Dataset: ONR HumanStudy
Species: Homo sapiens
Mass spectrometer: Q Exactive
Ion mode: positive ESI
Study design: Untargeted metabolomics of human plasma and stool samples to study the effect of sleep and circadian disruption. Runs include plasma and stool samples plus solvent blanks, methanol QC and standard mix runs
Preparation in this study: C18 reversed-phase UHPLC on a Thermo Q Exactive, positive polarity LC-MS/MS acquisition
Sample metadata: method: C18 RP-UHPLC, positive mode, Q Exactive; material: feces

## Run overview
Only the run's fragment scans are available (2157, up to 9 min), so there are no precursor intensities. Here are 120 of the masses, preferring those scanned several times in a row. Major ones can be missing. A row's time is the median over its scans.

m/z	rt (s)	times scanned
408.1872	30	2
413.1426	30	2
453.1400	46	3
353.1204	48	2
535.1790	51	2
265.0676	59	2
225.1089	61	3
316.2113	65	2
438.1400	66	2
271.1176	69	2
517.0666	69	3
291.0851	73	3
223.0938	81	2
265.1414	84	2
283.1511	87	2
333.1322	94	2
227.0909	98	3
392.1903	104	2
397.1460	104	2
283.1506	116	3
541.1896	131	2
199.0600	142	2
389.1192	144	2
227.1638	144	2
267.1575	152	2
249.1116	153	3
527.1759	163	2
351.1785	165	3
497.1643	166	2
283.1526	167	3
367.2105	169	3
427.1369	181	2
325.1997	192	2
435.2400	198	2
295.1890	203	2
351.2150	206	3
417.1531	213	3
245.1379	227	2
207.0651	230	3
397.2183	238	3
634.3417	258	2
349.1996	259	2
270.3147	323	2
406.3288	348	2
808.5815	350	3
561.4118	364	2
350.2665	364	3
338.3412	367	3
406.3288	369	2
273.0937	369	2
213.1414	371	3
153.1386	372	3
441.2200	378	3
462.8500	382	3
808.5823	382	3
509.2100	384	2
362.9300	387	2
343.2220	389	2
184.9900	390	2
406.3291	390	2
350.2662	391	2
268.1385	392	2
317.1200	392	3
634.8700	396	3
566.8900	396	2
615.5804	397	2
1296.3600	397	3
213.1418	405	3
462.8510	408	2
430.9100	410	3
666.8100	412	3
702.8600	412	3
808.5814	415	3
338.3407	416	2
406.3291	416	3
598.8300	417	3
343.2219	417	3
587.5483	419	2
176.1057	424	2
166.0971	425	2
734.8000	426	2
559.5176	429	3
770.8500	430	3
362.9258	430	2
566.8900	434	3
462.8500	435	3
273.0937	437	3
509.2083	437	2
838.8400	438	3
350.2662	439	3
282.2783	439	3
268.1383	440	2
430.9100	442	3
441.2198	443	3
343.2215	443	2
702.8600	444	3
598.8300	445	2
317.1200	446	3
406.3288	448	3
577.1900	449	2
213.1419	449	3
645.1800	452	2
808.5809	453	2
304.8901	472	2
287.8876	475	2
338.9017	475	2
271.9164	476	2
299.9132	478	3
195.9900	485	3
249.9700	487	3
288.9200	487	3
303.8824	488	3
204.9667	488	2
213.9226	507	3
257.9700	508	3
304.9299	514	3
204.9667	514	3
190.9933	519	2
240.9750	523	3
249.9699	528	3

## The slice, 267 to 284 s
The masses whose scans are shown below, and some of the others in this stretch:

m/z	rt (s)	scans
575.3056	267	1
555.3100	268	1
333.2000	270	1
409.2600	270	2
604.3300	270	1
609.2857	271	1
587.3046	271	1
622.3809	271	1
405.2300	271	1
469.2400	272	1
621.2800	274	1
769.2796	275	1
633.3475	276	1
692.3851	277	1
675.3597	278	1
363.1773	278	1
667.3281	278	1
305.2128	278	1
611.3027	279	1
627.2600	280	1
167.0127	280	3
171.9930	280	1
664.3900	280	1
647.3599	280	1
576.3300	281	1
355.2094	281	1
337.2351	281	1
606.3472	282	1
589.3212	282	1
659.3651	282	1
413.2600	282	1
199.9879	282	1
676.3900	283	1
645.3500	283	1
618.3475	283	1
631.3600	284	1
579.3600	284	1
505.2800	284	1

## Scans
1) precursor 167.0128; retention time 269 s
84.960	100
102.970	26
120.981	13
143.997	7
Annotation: Reads as inorganic or metal-containing ion. Estimated probability 0.80.

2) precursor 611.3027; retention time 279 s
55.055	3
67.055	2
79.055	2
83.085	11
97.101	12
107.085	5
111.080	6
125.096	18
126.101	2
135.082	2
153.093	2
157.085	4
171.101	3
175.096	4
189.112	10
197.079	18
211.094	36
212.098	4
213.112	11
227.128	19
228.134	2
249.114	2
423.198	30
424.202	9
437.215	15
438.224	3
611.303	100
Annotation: Best ion formula, uncertain: C29H48NaO12+.
Fragment ions: 55.055: C4H7+; 67.055: C5H7+; 79.055: C6H7+; 83.085: C6H11+; 97.101: C7H13+; 107.085: C8H11+; 111.080: C7H11O+; 125.096: C8H13O+; 157.085: C8H13O3+; 171.101: C9H15O3+; 175.096: C8H15O4+; 189.112: C9H17O4+; 197.079: C8H14NaO4+; 211.094: C9H16NaO4+; 213.112: C11H17O4+; 227.128: C12H19O4+; 249.114: C14H17O4+; 611.303: precursor

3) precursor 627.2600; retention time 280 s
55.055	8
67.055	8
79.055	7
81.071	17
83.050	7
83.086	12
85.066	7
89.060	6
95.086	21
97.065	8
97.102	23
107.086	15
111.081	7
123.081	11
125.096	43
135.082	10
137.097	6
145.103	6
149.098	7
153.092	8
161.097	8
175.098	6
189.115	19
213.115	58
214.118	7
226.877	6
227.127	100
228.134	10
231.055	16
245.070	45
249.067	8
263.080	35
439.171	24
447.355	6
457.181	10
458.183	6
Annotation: Small ions: 153.092 C9H13O2+, 137.097 C9H13O+, 123.081 C8H11O+, 107.086 C8H11+, 97.102 C7H13+, 95.086 C7H11+, 89.060 C4H9O2+, 83.086 C6H11+, 81.071 C6H9+, 79.055 C6H7+, 67.055 C5H7+, 55.055 C4H7+.

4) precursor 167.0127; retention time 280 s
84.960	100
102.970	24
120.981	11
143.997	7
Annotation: Reads as inorganic or metal-containing ion. Estimated probability 0.80.

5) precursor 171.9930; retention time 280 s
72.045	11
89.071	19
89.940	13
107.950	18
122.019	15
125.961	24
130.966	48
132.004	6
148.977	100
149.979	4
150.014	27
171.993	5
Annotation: Reads as inorganic or metal-containing ion. Estimated probability 0.80.

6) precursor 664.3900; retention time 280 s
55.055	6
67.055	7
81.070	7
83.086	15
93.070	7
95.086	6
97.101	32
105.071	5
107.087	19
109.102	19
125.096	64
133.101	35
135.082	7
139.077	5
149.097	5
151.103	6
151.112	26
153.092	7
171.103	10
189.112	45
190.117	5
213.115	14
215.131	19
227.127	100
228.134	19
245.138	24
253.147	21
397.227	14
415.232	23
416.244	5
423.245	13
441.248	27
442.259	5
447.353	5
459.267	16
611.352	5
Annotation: The ion is C32H58NO13+. Estimated probability 0.99.
Fragment ions: 55.055: C4H7+; 67.055: C5H7+; 81.070: C6H9+; 83.086: C6H11+; 93.070: C7H9+; 95.086: C7H11+; 97.101: C7H13+; 105.071: C8H9+; 107.087: C8H11+; 109.102: C8H13+; 125.096: C8H13O+; 133.101: C10H13+; 135.082: C9H11O+; 139.077: C8H11O2+; 149.097: C10H13O+; 151.112: C10H15O+; 153.092: C9H13O2+; 189.112: C9H17O4+; 227.127: C12H19O4+; 245.138: C12H21O5+; 415.232: C21H35O8+; 441.248: C23H37O8+

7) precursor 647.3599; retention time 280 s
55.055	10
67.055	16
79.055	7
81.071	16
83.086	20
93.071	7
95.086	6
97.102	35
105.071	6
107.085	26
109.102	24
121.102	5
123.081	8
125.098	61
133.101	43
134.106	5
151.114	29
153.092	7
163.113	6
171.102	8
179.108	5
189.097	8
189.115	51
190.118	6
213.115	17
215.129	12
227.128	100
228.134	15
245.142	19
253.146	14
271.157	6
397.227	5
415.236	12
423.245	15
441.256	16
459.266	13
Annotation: Best ion formula, uncertain: C32H55O13+. Another ion of the same compound would help confirm this. Estimated probability 0.88.
Fragment ions: 55.055: C4H7+; 67.055: C5H7+; 79.055: C6H7+; 81.071: C6H9+; 83.086: C6H11+; 93.071: C7H9+; 95.086: C7H11+; 97.102: C7H13+; 105.071: C8H9+; 107.085: C8H11+; 109.102: C8H13+; 121.102: C9H13+; 123.081: C8H11O+; 133.101: C10H13+; 153.092: C9H13O2+; 171.102: C9H15O3+; 179.108: C11H15O2+; 215.129: C11H19O4+; 227.128: C12H19O4+

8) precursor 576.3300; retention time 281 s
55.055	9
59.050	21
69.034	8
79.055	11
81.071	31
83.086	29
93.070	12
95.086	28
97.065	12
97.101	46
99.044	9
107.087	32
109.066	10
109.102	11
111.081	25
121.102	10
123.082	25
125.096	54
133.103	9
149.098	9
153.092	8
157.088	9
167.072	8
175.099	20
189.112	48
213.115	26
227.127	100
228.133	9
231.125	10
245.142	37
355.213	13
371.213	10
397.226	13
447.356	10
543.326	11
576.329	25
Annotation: Formula candidates: C28H51NO9P+ 0.24; C35H46NO6+ 0.15. Small ions: 153.092 C9H13O2+, 121.102 C9H13+, 111.081 C7H11O+, 109.102 C8H13+, 109.066 C7H9O+, 107.087 C8H11+, 97.101 C7H13+, 95.086 C7H11+, 93.070 C7H9+, 83.086 C6H11+, 81.071 C6H9+, 79.055 C6H7+, 59.050 C3H7O+, 55.055 C4H7+.

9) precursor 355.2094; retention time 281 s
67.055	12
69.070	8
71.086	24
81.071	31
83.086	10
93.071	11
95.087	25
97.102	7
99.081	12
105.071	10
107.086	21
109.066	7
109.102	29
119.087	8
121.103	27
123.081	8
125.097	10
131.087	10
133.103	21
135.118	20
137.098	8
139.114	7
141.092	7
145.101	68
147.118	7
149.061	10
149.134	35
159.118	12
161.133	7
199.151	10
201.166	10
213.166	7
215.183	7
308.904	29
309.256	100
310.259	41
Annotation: Small ions: 161.133 C12H17+, 145.101 C11H13+, 141.092 C8H13O2+, 135.118 C10H15+, 125.097 C8H13O+, 123.081 C8H11O+, 121.103 C9H13+, 109.102 C8H13+, 109.066 C7H9O+, 107.086 C8H11+, 105.071 C8H9+, 97.102 C7H13+, 95.087 C7H11+, 93.071 C7H9+, 83.086 C6H11+, 81.071 C6H9+, 71.086 C5H11+, 69.070 C5H9+, 67.055 C5H7+.

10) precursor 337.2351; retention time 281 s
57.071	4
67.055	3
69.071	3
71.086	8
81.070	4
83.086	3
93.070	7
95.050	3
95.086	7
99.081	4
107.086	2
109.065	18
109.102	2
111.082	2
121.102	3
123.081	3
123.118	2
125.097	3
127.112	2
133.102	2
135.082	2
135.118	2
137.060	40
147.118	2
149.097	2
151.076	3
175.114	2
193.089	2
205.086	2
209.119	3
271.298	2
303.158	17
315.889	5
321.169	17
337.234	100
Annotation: Small ions: 135.118 C10H15+, 133.102 C10H13+, 125.097 C8H13O+, 123.118 C9H15+, 123.081 C8H11O+, 121.102 C9H13+, 111.082 C7H11O+, 109.102 C8H13+, 107.086 C8H11+, 95.086 C7H11+, 93.070 C7H9+, 83.086 C6H11+, 81.070 C6H9+, 71.086 C5H11+, 69.071 C5H9+, 67.055 C5H7+, 57.071 C4H9+.

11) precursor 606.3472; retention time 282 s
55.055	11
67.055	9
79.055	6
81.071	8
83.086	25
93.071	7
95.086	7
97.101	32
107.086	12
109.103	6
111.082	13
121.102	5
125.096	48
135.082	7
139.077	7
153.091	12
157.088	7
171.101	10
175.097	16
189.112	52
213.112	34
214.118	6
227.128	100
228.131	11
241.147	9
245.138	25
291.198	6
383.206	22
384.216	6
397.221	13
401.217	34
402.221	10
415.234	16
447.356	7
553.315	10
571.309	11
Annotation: Best ion formula, uncertain: C29H52NO12+.
Fragment ions: 55.055: C4H7+; 67.055: C5H7+; 79.055: C6H7+; 81.071: C6H9+; 83.086: C6H11+; 93.071: C7H9+; 95.086: C7H11+; 97.101: C7H13+; 107.086: C8H11+; 109.103: C8H13+; 111.082: C7H11O+; 121.102: C9H13+; 125.096: C8H13O+; 153.091: C9H13O2+; 171.101: C9H15O3+; 175.097: C8H15O4+; 189.112: C9H17O4+; 213.112: C11H17O4+; 227.128: C12H19O4+; 245.138: C12H21O5+; 383.206: C20H31O7+; 397.221: C21H33O7+; 401.217: C20H33O8+; 415.234: C21H35O8+; 571.309: C29H47O11+ loss of H2O + NH3

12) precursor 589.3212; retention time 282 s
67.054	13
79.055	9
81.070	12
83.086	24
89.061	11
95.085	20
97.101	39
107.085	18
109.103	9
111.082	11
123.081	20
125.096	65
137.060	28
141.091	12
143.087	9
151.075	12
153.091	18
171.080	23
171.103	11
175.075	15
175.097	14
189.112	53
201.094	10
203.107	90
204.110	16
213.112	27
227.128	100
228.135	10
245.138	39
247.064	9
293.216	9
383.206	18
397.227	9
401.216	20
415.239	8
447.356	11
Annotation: Best ion formula, uncertain: C29H49O12+.
Fragment ions: 67.054: C5H7+; 79.055: C6H7+; 81.070: C6H9+; 83.086: C6H11+; 89.061: C4H9O2+; 95.085: C7H11+; 97.101: C7H13+; 107.085: C8H11+; 109.103: C8H13+; 111.082: C7H11O+; 123.081: C8H11O+; 125.096: C8H13O+; 137.060: C8H9O2+; 141.091: C8H13O2+; 151.075: C9H11O2+; 153.091: C9H13O2+; 171.080: C12H11O+; 175.075: C11H11O2+; 175.097: C8H15O4+; 189.112: C9H17O4+; 203.107: C13H15O2+; 213.112: C11H17O4+; 227.128: C12H19O4+; 245.138: C12H21O5+; 247.064: C6H15O10+; 383.206: C20H31O7+; 401.216: C20H33O8+

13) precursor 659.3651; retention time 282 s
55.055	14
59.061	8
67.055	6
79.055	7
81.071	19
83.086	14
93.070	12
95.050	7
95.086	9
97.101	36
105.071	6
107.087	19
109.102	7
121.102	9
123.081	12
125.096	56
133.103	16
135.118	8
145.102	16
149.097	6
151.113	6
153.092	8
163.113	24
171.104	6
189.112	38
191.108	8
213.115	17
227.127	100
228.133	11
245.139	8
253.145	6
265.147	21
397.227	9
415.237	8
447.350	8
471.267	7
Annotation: Small ions: 153.092 C9H13O2+, 151.113 C10H15O+, 149.097 C10H13O+, 135.118 C10H15+, 121.102 C9H13+, 109.102 C8H13+, 107.087 C8H11+, 105.071 C8H9+, 97.101 C7H13+, 95.086 C7H11+, 93.070 C7H9+, 83.086 C6H11+, 81.071 C6H9+, 79.055 C6H7+, 67.055 C5H7+, 59.061 C2H7N2+, 55.055 C4H7+.

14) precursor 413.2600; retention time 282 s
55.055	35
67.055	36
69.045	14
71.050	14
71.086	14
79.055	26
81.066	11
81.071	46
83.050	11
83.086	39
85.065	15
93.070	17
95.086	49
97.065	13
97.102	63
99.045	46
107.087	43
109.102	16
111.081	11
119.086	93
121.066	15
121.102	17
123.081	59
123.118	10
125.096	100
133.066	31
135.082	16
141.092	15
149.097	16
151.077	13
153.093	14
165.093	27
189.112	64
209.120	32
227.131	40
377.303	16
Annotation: Small ions: 149.097 C10H13O+, 141.092 C8H13O2+, 123.118 C9H15+, 121.102 C9H13+, 121.066 C8H9O+, 119.086 C9H11+, 109.102 C8H13+, 107.087 C8H11+, 97.102 C7H13+, 95.086 C7H11+, 93.070 C7H9+, 83.086 C6H11+, 81.071 C6H9+, 79.055 C6H7+, 71.086 C5H11+, 69.045 C3H5N2+, 67.055 C5H7+, 55.055 C4H7+.

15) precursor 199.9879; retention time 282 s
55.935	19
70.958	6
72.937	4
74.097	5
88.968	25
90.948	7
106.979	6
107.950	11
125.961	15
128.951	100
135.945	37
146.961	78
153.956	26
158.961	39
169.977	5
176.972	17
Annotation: Reads as inorganic or metal-containing ion. Estimated probability 0.80.

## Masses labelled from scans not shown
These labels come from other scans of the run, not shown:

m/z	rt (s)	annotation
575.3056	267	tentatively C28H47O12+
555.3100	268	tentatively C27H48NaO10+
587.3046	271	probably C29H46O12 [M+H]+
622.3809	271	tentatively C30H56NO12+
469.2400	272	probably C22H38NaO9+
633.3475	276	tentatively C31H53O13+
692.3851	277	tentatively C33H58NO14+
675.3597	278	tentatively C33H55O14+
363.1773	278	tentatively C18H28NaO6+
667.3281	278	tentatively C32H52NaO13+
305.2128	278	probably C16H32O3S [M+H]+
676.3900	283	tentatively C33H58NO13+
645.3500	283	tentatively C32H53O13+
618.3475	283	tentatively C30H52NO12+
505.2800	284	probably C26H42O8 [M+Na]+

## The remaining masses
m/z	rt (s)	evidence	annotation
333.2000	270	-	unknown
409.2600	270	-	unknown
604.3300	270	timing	probably [M+NH4]+ of the molecule that gives 587.3046 (C29H46O12)
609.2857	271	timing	probably [M+Na]+ of the molecule that gives 587.3046 (C29H46O12)
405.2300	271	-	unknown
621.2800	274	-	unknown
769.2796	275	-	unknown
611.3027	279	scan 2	tentatively C29H48NaO12+
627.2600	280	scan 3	unknown
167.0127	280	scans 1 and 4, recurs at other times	probably an inorganic or metal-containing ion (perhaps background, or a peak's tail)
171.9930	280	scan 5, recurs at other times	probably an inorganic or metal-containing ion (perhaps background, or a peak's tail)
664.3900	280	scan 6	C32H58NO13+
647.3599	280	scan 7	tentatively C32H55O13+
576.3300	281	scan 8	unknown
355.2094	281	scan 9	unknown
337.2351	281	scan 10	unknown
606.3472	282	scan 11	tentatively C29H52NO12+
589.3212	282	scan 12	tentatively C29H49O12+
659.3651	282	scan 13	unknown
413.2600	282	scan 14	unknown
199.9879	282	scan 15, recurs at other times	probably an inorganic or metal-containing ion (perhaps background, or a peak's tail)
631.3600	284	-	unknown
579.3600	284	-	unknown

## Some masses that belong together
- At 271 s, 3 masses probably come from one molecule, C29H46O12: 587.3046 [M+H]+, 609.2857 [M+Na]+ and 604.3300 [M+NH4]+.